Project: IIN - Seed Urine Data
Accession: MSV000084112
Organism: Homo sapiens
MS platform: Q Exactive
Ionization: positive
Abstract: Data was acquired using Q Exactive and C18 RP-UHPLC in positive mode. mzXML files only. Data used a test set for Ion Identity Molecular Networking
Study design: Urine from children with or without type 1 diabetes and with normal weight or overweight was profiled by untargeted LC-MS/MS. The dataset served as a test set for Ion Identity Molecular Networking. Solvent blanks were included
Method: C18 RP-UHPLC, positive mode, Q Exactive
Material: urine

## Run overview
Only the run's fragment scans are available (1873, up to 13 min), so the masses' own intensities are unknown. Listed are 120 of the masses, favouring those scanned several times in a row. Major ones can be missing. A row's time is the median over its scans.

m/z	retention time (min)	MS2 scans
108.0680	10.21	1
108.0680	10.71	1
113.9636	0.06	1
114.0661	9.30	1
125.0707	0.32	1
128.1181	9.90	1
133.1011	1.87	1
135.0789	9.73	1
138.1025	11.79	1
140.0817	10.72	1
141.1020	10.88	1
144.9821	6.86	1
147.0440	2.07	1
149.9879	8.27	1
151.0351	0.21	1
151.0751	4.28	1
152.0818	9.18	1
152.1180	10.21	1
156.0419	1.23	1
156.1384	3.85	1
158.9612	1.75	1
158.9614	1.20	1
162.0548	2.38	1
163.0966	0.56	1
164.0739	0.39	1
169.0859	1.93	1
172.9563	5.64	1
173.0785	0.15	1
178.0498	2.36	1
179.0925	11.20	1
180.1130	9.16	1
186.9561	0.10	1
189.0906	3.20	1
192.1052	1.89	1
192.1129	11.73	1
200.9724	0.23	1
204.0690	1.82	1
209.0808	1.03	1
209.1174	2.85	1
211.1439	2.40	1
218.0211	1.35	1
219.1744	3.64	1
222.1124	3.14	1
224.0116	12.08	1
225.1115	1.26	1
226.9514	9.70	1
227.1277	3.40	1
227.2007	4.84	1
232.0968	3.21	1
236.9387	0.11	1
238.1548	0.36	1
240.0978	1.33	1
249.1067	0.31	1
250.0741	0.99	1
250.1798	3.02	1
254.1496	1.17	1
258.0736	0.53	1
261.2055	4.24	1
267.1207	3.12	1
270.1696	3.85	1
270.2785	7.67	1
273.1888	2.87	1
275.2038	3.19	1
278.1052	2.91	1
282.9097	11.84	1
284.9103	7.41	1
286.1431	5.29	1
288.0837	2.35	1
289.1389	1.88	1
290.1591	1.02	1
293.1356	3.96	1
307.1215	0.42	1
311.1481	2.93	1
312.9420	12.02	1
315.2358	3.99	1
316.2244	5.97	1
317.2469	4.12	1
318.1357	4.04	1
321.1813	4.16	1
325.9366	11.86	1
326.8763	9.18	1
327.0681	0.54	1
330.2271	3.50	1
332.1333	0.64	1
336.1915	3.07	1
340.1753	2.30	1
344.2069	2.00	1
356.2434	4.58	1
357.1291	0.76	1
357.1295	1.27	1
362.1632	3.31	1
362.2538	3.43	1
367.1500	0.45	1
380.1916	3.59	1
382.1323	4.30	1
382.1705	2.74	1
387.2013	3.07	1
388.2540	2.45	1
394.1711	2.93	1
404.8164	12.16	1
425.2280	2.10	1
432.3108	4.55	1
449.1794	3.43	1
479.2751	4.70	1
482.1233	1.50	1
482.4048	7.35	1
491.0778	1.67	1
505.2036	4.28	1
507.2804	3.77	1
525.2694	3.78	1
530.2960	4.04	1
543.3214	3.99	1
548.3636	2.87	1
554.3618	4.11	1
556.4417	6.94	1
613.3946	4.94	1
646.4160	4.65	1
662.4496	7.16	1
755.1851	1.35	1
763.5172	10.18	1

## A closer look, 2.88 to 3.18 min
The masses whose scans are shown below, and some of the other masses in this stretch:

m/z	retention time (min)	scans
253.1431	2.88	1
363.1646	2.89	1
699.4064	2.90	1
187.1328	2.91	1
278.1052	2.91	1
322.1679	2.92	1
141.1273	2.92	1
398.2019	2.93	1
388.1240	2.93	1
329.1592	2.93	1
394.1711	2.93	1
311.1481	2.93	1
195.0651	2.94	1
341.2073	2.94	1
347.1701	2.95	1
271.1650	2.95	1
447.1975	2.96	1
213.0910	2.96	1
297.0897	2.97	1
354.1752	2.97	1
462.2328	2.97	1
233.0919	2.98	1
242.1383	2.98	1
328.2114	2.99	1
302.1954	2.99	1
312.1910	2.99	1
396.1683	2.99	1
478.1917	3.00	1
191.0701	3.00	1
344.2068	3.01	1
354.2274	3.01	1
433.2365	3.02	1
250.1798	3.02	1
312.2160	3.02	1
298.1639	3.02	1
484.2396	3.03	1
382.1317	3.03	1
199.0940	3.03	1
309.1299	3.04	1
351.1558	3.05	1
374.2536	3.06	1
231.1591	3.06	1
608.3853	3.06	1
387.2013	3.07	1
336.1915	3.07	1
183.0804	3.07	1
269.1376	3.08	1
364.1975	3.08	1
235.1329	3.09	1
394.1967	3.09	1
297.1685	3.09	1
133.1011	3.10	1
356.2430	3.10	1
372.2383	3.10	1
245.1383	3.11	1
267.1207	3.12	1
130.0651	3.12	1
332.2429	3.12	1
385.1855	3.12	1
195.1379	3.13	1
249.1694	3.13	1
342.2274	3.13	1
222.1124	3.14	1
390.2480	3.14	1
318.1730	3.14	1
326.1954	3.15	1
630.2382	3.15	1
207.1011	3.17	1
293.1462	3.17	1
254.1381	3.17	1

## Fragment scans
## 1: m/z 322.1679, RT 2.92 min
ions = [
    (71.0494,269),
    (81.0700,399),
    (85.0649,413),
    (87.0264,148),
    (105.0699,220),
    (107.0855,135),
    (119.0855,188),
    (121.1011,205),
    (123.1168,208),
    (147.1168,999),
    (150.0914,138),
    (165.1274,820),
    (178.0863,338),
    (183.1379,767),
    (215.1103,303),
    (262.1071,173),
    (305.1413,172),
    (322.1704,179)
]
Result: C14H28NO5S+; most likely C14H27NO5S as [M+H]+. No structure assigned. Likely class: Carboxylic acids and derivatives.
Fragment ions: 322.1704 C14H28NO5S+ precursor | 305.1413 C14H25O5S+ (loss of NH3) | 215.1103 C11H19O2S+ | 183.1379 C11H19O2+ | 165.1274 C11H17O+ | 150.0914 C9H12NO+ | 147.1168 C11H15+ | 123.1168 C9H15+ | 121.1011 C9H13+ | 119.0855 C9H11+ | 107.0855 C8H11+ | 105.0699 C8H9+ | 87.0264 C4H7S+ | 85.0649 C5H9O+ | 81.0700 C6H9+ | 71.0494 C4H7O+

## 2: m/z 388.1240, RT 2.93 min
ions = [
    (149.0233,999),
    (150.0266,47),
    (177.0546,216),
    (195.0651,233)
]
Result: Tentatively CCOC(=O)c1ccccc1C(=O)OC1OC(C(=O)O)C(O)C(O)C1O or a related isomer (C16H18O10, [M+NH4]+). Likely class: Organooxygen compounds.
Fragment ions: 195.0651 C10H11O4+ | 177.0546 C10H9O3+ | 149.0233 C8H5O3+

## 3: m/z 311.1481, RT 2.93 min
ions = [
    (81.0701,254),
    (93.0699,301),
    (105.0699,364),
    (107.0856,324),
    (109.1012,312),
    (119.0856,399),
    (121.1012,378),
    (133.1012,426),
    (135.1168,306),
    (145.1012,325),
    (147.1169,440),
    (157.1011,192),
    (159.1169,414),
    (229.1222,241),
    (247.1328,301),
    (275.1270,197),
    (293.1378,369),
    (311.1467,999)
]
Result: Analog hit: Verrucarol | CC1=CC2OC3CC(O)C(C)(C2(CO)CC1)C31CO1 | [M+H]+ | delta +43.9898 | +CO2. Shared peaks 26, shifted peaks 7. Likely C16H22O6, observed as [M+H]+. Treat the relationship as a lead only.
Fragment ions: 311.1467 C16H23O6+ precursor | 293.1378 C16H21O5+ (loss of H2O) | 275.1270 C16H19O4+ (loss of 2 H2O) | 247.1328 C15H19O3+ (loss of CH2O2 + H2O) | 229.1222 C15H17O2+ | 159.1169 C12H15+ | 157.1011 C12H13+ | 147.1169 C11H15+ | 145.1012 C11H13+ | 133.1012 C10H13+ | 121.1012 C9H13+ | 119.0856 C9H11+ | 109.1012 C8H13+ | 107.0856 C8H11+ | 105.0699 C8H9+ | 93.0699 C7H9+ | 81.0701 C6H9+

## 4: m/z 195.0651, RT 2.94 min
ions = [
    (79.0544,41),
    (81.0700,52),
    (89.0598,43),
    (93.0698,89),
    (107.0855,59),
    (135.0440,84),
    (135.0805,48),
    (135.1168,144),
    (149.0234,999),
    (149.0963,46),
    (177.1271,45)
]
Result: The ion is C10H11O4+.
Fragment ions: 149.0234 C8H5O3+ (loss of C2H6O) | 135.0440 C8H7O2+ (loss of C2H4O2) | 107.0855 C8H11+ (loss of C2O4) | 93.0698 C7H9+ | 81.0700 C6H9+ | 79.0544 C6H7+

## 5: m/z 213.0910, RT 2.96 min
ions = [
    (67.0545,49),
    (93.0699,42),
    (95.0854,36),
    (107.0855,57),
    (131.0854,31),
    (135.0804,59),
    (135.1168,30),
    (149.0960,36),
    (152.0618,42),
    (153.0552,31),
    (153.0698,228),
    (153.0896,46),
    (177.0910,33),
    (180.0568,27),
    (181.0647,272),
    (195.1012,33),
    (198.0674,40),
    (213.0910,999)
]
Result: The ion is C14H13O2+.
Fragment ions: 213.0910 C14H13O2+ precursor | 198.0674 C13H10O2+• | 181.0647 C13H9O+ (loss of CH4O) | 180.0568 C13H8O+• | 153.0698 C12H9+ (loss of C2H4O2) | 152.0618 C12H8+• | 131.0854 C10H11+ (loss of C4H2O2) | 93.0699 C7H9+ | 67.0545 C5H7+

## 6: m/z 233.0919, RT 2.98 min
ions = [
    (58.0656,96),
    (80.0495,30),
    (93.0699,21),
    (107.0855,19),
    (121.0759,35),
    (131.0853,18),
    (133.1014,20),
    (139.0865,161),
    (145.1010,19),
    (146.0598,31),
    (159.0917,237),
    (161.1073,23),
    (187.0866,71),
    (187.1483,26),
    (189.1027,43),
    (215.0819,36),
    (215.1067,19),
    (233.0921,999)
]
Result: C12H13N2O3+; most likely C12H12N2O3 as [M+H]+. No structure assigned. Likely class: Furans.
Fragment ions: 233.0921 C12H13N2O3+ precursor | 215.0819 C12H11N2O2+ (loss of H2O) | 189.1027 C11H13N2O+ (loss of CO2) | 187.0866 C11H11N2O+ (loss of CH2O2) | 161.1073 C10H13N2+ (loss of C2O3) | 159.0917 C10H11N2+ (loss of C2H2O3) | 146.0598 C9H8NO+ (loss of C3H5NO2) | 145.1010 C11H13+ (loss of CN2O3) | 133.1014 C10H13+ (loss of C2N2O3) | 131.0853 C10H11+ | 121.0759 C7H9N2+ | 107.0855 C8H11+ | 93.0699 C7H9+ | 80.0495 C5H6N+ | 58.0656 C3H8N+

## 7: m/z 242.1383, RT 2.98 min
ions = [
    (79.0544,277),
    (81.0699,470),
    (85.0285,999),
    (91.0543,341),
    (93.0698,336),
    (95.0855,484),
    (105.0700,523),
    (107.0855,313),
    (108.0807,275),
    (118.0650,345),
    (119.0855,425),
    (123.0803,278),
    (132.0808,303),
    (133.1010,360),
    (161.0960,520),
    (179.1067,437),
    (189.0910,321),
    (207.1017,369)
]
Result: The ion is C12H20NO4+.
Fragment ions: 207.1017 C12H15O3+ (loss of H2O + NH3) | 189.0910 C12H13O2+ (loss of 2 H2O + NH3) | 179.1067 C11H15O2+ (loss of CH5NO2) | 161.0960 C11H13O+ | 133.1010 C10H13+ | 132.0808 C9H10N+ | 123.0803 C8H11O+ | 119.0855 C9H11+ | 118.0650 C8H8N+ | 108.0807 C7H10N+ | 107.0855 C8H11+ | 105.0700 C8H9+ | 95.0855 C7H11+ | 93.0698 C7H9+ | 91.0543 C7H7+ | 85.0285 C4H5O2+ | 81.0699 C6H9+ | 79.0544 C6H7+

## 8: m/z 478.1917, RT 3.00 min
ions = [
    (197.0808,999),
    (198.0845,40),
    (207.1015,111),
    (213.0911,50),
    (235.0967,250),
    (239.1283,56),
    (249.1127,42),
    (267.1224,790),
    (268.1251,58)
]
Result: C20H32NO12+; most likely C20H28O12 as [M+NH4]+. No structure assigned.
Fragment ions: 267.1224 C14H19O5+ | 249.1127 C14H17O4+ | 239.1283 C13H19O4+ | 235.0967 C13H15O4+ | 213.0911 C14H13O2+ | 207.1015 C12H15O3+ | 197.0808 C10H13O4+

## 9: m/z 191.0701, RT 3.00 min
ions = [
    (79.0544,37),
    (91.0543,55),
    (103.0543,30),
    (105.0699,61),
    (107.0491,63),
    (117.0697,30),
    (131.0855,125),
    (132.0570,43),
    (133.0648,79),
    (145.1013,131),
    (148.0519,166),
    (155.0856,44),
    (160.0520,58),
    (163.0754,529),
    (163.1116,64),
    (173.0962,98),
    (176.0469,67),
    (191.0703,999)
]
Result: The ion is C11H11O3+.
Fragment ions: 191.0703 C11H11O3+ precursor | 176.0469 C10H8O3+• | 163.0754 C10H11O2+ (loss of CO) | 160.0520 C10H8O2+• | 148.0519 C9H8O2+• | 133.0648 C9H9O+ (loss of C2H2O2) | 117.0697 C9H9+ (loss of C2H2O3) | 107.0491 C7H7O+ (loss of C4H4O2) | 105.0699 C8H9+ (loss of C3H2O3) | 103.0543 C8H7+ (loss of C3H4O3) | 91.0543 C7H7+ | 79.0544 C6H7+

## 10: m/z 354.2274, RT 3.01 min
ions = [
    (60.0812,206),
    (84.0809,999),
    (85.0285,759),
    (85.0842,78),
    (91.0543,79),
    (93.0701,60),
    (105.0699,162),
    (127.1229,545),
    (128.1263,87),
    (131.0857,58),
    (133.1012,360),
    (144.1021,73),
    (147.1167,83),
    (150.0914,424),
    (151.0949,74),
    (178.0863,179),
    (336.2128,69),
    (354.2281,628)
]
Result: Fragments are those of a acylcarnitine. Mass fits CAR 12:3;O, C19H31NO5, as [M+H]+.
Fragment ions: 354.2281 C19H32NO5+ precursor | 178.0863 C10H12NO2+ | 150.0914 C9H12NO+ | 147.1167 C11H15+ | 144.1021 C7H14NO2+ | 133.1012 C10H13+ | 131.0857 C10H11+ | 105.0699 C8H9+ | 93.0701 C7H9+ | 91.0543 C7H7+ | 85.0285 C4H5O2+ | 84.0809 C5H10N+ | 60.0812 C3H10N+

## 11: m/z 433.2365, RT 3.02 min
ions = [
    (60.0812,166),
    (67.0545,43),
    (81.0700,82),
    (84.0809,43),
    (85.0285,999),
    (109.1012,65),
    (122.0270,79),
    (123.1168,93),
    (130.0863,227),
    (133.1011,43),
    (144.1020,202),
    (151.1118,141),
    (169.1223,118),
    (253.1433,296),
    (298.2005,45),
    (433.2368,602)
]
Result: C20H37N2O6S+; most likely C20H36N2O6S as [M+H]+. No structure assigned.
Possible structures for C20H36N2O6S [M+H]+ (probability): CCCCCC=CC(CC(=O)OC(CC(=O)[O-])C[N+](C)(C)C)SCC(N)C(=O)O (in silico), p=14% | CCCCCC=CC(CC(=O)OC(CCC(=O)[O-])[N+](C)(C)C)SCC(N)C(=O)O (in silico), p=3% | something else, p=83%
Fragment ions: 433.2368 C20H37N2O6S+ precursor | 298.2005 C16H28NO4+ | 253.1433 C14H21O4+ | 169.1223 C10H17O2+ | 151.1118 C10H15O+ | 144.1020 C7H14NO2+ | 133.1011 C10H13+ | 130.0863 C6H12NO2+ | 123.1168 C9H15+ | 122.0270 C3H8NO2S+ | 109.1012 C8H13+ | 85.0285 C4H5O2+ | 84.0809 C5H10N+ | 81.0700 C6H9+ | 67.0545 C5H7+ | 60.0812 C3H10N+

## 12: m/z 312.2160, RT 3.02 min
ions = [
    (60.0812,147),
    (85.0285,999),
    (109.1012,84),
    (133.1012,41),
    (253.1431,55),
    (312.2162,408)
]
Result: CAR 10:2, C17H29NO4, [M+H]+; acylcarnitine by its class-specific fragments. Double-bond position and branching are not determined.
Fragment ions: 312.2162 C17H30NO4+ precursor | 253.1431 C14H21O4+ (loss of C3H9N) | 133.1012 C10H13+ | 109.1012 C8H13+ | 85.0285 C4H5O2+ | 60.0812 C3H10N+

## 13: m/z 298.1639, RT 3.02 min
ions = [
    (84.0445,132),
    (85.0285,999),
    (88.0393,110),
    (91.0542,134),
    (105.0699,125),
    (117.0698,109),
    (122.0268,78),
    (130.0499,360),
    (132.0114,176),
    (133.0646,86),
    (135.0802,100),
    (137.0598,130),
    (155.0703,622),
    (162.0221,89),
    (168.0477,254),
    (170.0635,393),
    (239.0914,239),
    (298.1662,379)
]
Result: Mass differences fit C3H9N to 239.0914. Fragments with one fitting formula: 155.0703 C8H11O3+, 135.0802 C9H11O+, 130.0499 C5H8NO3+, 117.0698 C9H9+, 105.0699 C8H9+, 91.0542 C7H7+, 88.0393 C3H6NO2+, 85.0285 C4H5O2+, 84.0445 C4H6NO+.

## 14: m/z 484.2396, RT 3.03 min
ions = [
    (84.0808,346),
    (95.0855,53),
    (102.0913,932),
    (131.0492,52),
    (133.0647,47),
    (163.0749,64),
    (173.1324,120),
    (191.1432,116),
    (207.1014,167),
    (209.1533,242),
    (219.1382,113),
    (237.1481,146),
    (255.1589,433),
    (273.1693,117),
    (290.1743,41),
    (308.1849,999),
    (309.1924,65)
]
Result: The ion is C20H38NO12+. Likely class: Fatty Acyls. A better scan would help confirm this.
Fragment ions: 308.1849 C17H26NO4+ | 290.1743 C17H24NO3+ | 273.1693 C14H25O5+ | 255.1589 C14H23O4+ | 237.1481 C14H21O3+ | 219.1382 C14H19O2+ | 209.1533 C13H21O2+ | 207.1014 C12H15O3+ | 191.1432 C13H19O+ | 173.1324 C13H17+ | 163.0749 C10H11O2+ | 133.0647 C9H9O+ | 131.0492 C9H7O+ | 95.0855 C7H11+

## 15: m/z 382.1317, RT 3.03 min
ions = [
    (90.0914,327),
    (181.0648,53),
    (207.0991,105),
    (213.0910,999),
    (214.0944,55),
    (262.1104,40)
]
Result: C18H24NO6S+; most likely C18H23NO6S as [M+H]+. No structure assigned.
Fragment ions: 262.1104 C11H20NO4S+ | 213.0910 C14H13O2+ | 181.0648 C13H9O+ | 90.0914 C4H12NO+

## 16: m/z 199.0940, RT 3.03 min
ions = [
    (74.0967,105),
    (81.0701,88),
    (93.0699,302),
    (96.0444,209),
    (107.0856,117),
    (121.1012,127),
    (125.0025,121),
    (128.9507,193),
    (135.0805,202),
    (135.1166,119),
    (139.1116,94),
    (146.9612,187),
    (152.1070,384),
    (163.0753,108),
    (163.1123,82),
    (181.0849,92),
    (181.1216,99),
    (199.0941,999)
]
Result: The ion is C8H16NaO4+. Another ion of the same compound would help confirm this.

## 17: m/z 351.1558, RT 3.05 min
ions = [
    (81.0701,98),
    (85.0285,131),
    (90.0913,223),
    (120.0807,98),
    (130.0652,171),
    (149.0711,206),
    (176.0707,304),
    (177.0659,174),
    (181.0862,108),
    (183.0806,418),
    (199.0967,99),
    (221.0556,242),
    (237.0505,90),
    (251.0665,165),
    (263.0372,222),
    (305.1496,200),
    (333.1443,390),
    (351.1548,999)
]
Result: Ion formula probably C17H23N2O6+. A better scan would help confirm this.
Fragment ions: 351.1548 C17H23N2O6+ precursor | 333.1443 C17H21N2O5+ (loss of H2O) | 305.1496 C16H21N2O4+ (loss of CH2O2) | 251.0665 C11H11N2O5+ | 237.0505 C10H9N2O5+ | 221.0556 C10H9N2O4+ | 199.0967 C10H15O4+ | 183.0806 C13H11O+ | 181.0862 C10H13O3+ | 177.0659 C9H9N2O2+ | 176.0707 C10H10NO2+ | 149.0711 C8H9N2O+ | 130.0652 C9H8N+ | 120.0807 C8H10N+ | 90.0913 C4H12NO+ | 85.0285 C4H5O2+ | 81.0701 C6H9+

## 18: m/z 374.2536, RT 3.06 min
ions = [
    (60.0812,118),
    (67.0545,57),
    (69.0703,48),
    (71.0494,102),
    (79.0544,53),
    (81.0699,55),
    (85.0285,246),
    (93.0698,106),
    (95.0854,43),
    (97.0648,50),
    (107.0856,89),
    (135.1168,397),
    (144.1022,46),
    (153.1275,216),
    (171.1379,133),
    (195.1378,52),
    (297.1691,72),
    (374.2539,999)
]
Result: CAR 12:1;O2, C19H35NO6, [M+H]+; acylcarnitine by its class-specific fragments.
Fragment ions: 374.2539 C19H36NO6+ precursor | 297.1691 C16H25O5+ | 195.1378 C12H19O2+ | 171.1379 C10H19O2+ | 153.1275 C10H17O+ | 144.1022 C7H14NO2+ | 135.1168 C10H15+ | 107.0856 C8H11+ | 97.0648 C6H9O+ | 95.0854 C7H11+ | 93.0698 C7H9+ | 85.0285 C4H5O2+ | 81.0699 C6H9+ | 79.0544 C6H7+ | 71.0494 C4H7O+ | 69.0703 C5H9+ | 67.0545 C5H7+ | 60.0812 C3H10N+

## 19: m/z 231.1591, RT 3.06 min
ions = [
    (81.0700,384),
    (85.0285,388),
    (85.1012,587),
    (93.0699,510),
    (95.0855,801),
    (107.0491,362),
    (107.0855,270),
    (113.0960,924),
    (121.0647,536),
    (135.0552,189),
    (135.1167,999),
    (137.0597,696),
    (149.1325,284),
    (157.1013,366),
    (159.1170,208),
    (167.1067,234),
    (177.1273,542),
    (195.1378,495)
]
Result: C12H23O4+; most likely C12H22O4 as [M+H]+. No structure assigned.
Fragment ions: 195.1378 C12H19O2+ (loss of 2 H2O) | 177.1273 C12H17O+ (loss of 3 H2O) | 167.1067 C10H15O2+ | 159.1170 C12H15+ | 149.1325 C11H17+ | 135.1167 C10H15+ | 121.0647 C8H9O+ | 113.0960 C7H13O+ | 107.0855 C8H11+ | 107.0491 C7H7O+ | 95.0855 C7H11+ | 93.0699 C7H9+ | 85.1012 C6H13+ | 85.0285 C4H5O2+ | 81.0700 C6H9+

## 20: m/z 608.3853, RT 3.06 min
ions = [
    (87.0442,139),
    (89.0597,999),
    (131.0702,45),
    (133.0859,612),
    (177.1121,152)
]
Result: [M+NH4]+ of C26H54O14. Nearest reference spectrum HO-PEG13-OH, OCCOCCOCCOCCOCCOCCOCCOCCOCCOCCOCCOCCOCCO; the fit is partial, so an isomer is as likely.
Fragment ions: 177.1121 C8H17O4+ | 133.0859 C6H13O3+ | 89.0597 C4H9O2+ | 87.0442 C4H7O2+

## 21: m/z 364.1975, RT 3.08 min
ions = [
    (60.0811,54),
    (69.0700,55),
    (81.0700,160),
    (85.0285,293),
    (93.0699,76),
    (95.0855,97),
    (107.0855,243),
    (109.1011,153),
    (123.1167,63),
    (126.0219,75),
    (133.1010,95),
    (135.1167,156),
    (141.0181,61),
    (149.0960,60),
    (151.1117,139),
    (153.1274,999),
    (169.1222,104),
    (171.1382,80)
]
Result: The ion is C16H30NO8+.
Fragment ions: 171.1382 C10H19O2+ | 169.1222 C10H17O2+ | 153.1274 C10H17O+ | 151.1117 C10H15O+ | 149.0960 C10H13O+ | 141.0181 C6H5O4+ | 135.1167 C10H15+ | 133.1010 C10H13+ | 123.1167 C9H15+ | 109.1011 C8H13+ | 107.0855 C8H11+ | 95.0855 C7H11+ | 93.0699 C7H9+ | 85.0285 C4H5O2+ | 81.0700 C6H9+ | 69.0700 C5H9+

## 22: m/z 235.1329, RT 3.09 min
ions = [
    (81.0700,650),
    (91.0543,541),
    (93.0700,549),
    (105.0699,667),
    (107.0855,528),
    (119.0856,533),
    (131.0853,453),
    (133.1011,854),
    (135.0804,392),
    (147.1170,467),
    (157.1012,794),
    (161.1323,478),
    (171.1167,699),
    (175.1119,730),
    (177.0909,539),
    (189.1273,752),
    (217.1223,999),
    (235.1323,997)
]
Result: The ion is C14H19O3+.
Fragment ions: 235.1323 C14H19O3+ precursor | 217.1223 C14H17O2+ (loss of H2O) | 189.1273 C13H17O+ (loss of CH2O2) | 177.0909 C11H13O2+ (loss of C3H6O) | 175.1119 C12H15O+ (loss of C2H4O2) | 171.1167 C13H15+ (loss of CH2O2 + H2O) | 161.1323 C12H17+ (loss of C2H2O3) | 157.1012 C12H13+ (loss of C2H6O3) | 147.1170 C11H15+ (loss of C3H4O3) | 135.0804 C9H11O+ | 133.1011 C10H13+ | 131.0853 C10H11+ | 119.0856 C9H11+ | 107.0855 C8H11+ | 105.0699 C8H9+ | 93.0700 C7H9+ | 91.0543 C7H7+ | 81.0700 C6H9+

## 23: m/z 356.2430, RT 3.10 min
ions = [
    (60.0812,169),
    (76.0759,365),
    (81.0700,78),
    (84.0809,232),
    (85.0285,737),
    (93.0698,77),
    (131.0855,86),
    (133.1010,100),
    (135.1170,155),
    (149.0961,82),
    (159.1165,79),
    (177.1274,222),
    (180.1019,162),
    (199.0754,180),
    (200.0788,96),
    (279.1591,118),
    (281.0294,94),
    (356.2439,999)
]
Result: Level 3: CAR 12:2;O | C19H33NO5 | [M+H]+.
Fragment ions: 356.2439 C19H34NO5+ precursor | 279.1591 C16H23O4+ | 180.1019 C10H14NO2+ | 177.1274 C12H17O+ | 159.1165 C12H15+ | 149.0961 C10H13O+ | 135.1170 C10H15+ | 133.1010 C10H13+ | 131.0855 C10H11+ | 93.0698 C7H9+ | 85.0285 C4H5O2+ | 84.0809 C5H10N+ | 81.0700 C6H9+ | 76.0759 C3H10NO+ | 60.0812 C3H10N+

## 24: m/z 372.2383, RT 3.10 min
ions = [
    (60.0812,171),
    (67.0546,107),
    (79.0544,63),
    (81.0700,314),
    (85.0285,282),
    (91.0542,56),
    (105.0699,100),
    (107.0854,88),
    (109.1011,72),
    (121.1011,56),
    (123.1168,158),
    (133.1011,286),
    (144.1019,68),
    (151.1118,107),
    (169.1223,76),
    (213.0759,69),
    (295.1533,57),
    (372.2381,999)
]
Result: Fragments are those of a acylcarnitine. Mass fits CAR 12:2;O2, C19H33NO6, as [M+H]+.
Fragment ions: 372.2381 C19H34NO6+ precursor | 295.1533 C16H23O5+ | 213.0759 C10H13O5+ | 169.1223 C10H17O2+ | 151.1118 C10H15O+ | 144.1019 C7H14NO2+ | 133.1011 C10H13+ | 123.1168 C9H15+ | 121.1011 C9H13+ | 109.1011 C8H13+ | 107.0854 C8H11+ | 105.0699 C8H9+ | 91.0542 C7H7+ | 85.0285 C4H5O2+ | 81.0700 C6H9+ | 79.0544 C6H7+ | 67.0546 C5H7+ | 60.0812 C3H10N+

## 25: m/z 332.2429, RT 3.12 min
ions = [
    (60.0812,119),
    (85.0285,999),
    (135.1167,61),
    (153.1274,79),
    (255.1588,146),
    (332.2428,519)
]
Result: Lipid: CAR 10:0;O (C17H33NO5, [M+H]+).
Fragment ions: 332.2428 C17H34NO5+ precursor | 255.1588 C14H23O4+ | 153.1274 C10H17O+ | 135.1167 C10H15+ | 85.0285 C4H5O2+ | 60.0812 C3H10N+

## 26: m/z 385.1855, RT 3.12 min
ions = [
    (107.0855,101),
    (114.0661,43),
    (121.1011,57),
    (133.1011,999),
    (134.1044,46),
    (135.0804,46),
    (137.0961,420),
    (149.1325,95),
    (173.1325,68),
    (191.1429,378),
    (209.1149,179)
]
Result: C19H29O8+; most likely C19H28O8 as [M+H]+. No structure assigned. Likely class: Fatty Acyls.
Possible structures for C19H28O8 [M+H]+ (probability): CC1=CC(=O)CC(C)(C)C1C=CC(C)OC1OC(C(=O)O)C(O)C(O)C1O (in silico), p=13% | something else, p=87%
Fragment ions: 191.1429 C13H19O+ | 173.1325 C13H17+ | 149.1325 C11H17+ | 137.0961 C9H13O+ | 135.0804 C9H11O+ | 133.1011 C10H13+ | 121.1011 C9H13+ | 107.0855 C8H11+

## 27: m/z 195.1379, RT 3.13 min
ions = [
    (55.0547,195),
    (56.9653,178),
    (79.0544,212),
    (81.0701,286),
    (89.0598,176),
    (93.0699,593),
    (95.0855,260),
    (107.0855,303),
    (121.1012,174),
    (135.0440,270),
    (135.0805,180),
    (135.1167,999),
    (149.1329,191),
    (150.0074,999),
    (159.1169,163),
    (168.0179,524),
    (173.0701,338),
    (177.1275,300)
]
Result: Appears at about the same time as scan 19, and the two masses fit one molecule, C12H22O4, as [M+H]+ there and [M+H-2H2O]+ here. That would make the ion C12H19O2+.
Fragment ions: 177.1275 C12H17O+ (loss of H2O) | 159.1169 C12H15+ (loss of 2 H2O) | 149.1329 C11H17+ (loss of CH2O2) | 135.1167 C10H15+ (loss of C2H4O2) | 135.0805 C9H11O+ (loss of C3H8O) | 121.1012 C9H13+ (loss of C3H6O2) | 107.0855 C8H11+ (loss of C4H8O2) | 95.0855 C7H11+ | 93.0699 C7H9+ | 81.0701 C6H9+ | 79.0544 C6H7+ | 55.0547 C4H7+

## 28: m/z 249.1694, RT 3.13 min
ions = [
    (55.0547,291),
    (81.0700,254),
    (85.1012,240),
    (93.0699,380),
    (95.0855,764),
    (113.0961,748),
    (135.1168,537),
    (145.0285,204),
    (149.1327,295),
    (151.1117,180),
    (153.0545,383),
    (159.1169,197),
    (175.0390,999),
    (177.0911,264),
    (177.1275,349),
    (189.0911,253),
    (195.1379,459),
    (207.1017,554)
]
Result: C12H25O5+; most likely C12H24O5 as [M+H]+. No structure assigned.
Fragment ions: 195.1379 C12H19O2+ (loss of 3 H2O) | 177.1275 C12H17O+ | 159.1169 C12H15+ | 151.1117 C10H15O+ | 149.1327 C11H17+ | 135.1168 C10H15+ | 113.0961 C7H13O+ | 95.0855 C7H11+ | 93.0699 C7H9+ | 85.1012 C6H13+ | 81.0700 C6H9+ | 55.0547 C4H7+

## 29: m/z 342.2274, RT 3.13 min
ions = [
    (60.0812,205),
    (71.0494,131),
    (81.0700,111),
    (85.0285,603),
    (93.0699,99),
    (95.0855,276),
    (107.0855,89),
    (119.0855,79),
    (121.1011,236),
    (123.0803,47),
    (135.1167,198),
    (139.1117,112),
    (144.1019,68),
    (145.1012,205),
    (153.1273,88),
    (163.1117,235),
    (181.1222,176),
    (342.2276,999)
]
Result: Fragments are those of a acylcarnitine. Mass fits CAR 11:2;O, C18H31NO5, as [M+H]+.
Fragment ions: 342.2276 C18H32NO5+ precursor | 181.1222 C11H17O2+ | 163.1117 C11H15O+ | 153.1273 C10H17O+ | 145.1012 C11H13+ | 144.1019 C7H14NO2+ | 139.1117 C9H15O+ | 135.1167 C10H15+ | 123.0803 C8H11O+ | 121.1011 C9H13+ | 119.0855 C9H11+ | 107.0855 C8H11+ | 95.0855 C7H11+ | 93.0699 C7H9+ | 85.0285 C4H5O2+ | 81.0700 C6H9+ | 71.0494 C4H7O+ | 60.0812 C3H10N+

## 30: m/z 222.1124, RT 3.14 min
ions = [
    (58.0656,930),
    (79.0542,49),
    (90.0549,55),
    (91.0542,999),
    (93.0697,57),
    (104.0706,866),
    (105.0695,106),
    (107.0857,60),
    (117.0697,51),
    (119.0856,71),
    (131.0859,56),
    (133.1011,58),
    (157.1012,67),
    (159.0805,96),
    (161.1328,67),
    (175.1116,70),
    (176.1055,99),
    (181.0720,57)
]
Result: C12H16NO3+; most likely C12H15NO3 as [M+H]+. No structure assigned. Likely class: Carboxylic acids and derivatives.
Fragment ions: 159.0805 C11H11O+ (loss of CH5NO2) | 133.1011 C10H13+ (loss of C2H3NO3) | 131.0859 C10H11+ (loss of C2H5NO3) | 119.0856 C9H11+ | 117.0697 C9H9+ | 107.0857 C8H11+ | 105.0695 C8H9+ | 104.0706 C4H10NO2+ | 93.0697 C7H9+ | 91.0542 C7H7+ | 90.0549 C3H8NO2+ | 79.0542 C6H7+ | 58.0656 C3H8N+

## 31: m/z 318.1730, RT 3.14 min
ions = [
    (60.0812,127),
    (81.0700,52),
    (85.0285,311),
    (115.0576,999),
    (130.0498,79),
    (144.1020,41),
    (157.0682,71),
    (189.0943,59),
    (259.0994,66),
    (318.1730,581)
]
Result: Formula C15H27NO4S ([M+H]+), rings plus double bonds: 3. No structure assigned.
Fragment ions: 318.1730 C15H28NO4S+ precursor | 259.0994 C12H19O4S+ (loss of C3H9N) | 189.0943 C9H17O2S+ | 157.0682 C8H13OS+ | 144.1020 C7H14NO2+ | 130.0498 C5H8NO3+ | 115.0576 C6H11S+ | 85.0285 C4H5O2+ | 81.0700 C6H9+ | 60.0812 C3H10N+

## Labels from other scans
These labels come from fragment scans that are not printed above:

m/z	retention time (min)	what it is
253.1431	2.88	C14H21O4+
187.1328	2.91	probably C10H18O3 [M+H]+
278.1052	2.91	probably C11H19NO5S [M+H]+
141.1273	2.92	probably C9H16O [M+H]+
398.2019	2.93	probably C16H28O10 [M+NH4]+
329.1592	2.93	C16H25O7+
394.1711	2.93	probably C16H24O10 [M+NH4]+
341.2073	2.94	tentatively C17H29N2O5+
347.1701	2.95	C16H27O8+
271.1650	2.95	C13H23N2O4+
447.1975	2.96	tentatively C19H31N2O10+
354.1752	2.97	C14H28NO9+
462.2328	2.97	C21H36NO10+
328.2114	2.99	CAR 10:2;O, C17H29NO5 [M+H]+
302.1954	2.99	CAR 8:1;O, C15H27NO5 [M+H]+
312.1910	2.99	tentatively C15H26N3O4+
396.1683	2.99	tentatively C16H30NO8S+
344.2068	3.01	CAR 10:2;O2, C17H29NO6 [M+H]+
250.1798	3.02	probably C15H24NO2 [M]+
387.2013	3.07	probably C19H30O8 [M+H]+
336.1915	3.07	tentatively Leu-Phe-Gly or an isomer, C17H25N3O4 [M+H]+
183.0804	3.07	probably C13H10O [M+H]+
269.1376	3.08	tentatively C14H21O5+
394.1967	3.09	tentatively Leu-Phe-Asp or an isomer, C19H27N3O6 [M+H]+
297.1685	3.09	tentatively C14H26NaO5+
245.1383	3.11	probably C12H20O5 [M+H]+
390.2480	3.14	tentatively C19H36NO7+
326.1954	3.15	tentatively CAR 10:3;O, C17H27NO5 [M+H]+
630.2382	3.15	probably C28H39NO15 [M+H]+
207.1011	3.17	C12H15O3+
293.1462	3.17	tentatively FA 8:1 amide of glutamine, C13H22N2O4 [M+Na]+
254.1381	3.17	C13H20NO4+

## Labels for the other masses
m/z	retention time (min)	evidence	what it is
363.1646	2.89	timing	probably [M+H-H2O]+ of the molecule that gives 398.2019 (C16H28O10)
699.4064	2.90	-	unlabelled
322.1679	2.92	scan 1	probably C14H27NO5S [M+H]+
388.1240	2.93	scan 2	tentatively CCOC(=O)c1ccccc1C(=O)OC1OC(C(=O)O)C(O)C(O)C1O or an isomer, C16H18O10 [M+NH4]+
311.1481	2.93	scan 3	probably C16H22O6 [M+H]+
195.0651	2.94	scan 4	C10H11O4+
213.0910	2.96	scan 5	C14H13O2+
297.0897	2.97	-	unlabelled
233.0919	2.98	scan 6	probably C12H12N2O3 [M+H]+
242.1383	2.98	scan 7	C12H20NO4+
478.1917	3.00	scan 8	probably C20H28O12 [M+NH4]+
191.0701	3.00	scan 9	C11H11O3+
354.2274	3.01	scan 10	CAR 12:3;O, C19H31NO5 [M+H]+
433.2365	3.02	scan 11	probably C20H36N2O6S [M+H]+
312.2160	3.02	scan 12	CAR 10:2, C17H29NO4 [M+H]+
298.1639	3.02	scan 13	unlabelled
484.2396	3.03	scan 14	probably C20H38NO12+
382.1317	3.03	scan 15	probably C18H23NO6S [M+H]+
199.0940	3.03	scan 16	probably C8H16NaO4+
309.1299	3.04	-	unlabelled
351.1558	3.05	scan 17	tentatively C17H23N2O6+
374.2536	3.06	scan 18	CAR 12:1;O2, C19H35NO6 [M+H]+
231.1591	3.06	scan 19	probably C12H22O4 [M+H]+
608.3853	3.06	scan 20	tentatively HO-PEG13-OH or an isomer, C26H54O14 [M+NH4]+, usually a lab contaminant
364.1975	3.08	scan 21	C16H30NO8+
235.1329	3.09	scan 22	C14H19O3+
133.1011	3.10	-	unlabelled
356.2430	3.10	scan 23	CAR 12:2;O, C19H33NO5 [M+H]+
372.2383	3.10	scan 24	CAR 12:2;O2, C19H33NO6 [M+H]+
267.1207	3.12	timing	probably [M+Na]+ of the molecule that gives 245.1383 (C12H20O5)
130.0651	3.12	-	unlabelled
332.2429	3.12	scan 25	CAR 10:0;O, C17H33NO5 [M+H]+
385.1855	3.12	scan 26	probably C19H28O8 [M+H]+
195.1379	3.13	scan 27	C12H19O2+
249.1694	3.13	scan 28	probably C12H24O5 [M+H]+
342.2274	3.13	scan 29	CAR 11:2;O, C18H31NO5 [M+H]+
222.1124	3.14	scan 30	probably C12H15NO3 [M+H]+
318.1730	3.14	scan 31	probably C15H27NO4S [M+H]+

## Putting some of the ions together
- At 2.93 min, 2 masses probably come from one molecule, C16H28O10: 398.2019 [M+NH4]+ and 363.1646 [M+H-H2O]+.
- At 3.11 min, 2 masses probably come from one molecule, C12H20O5: 245.1383 [M+H]+ and 267.1207 [M+Na]+.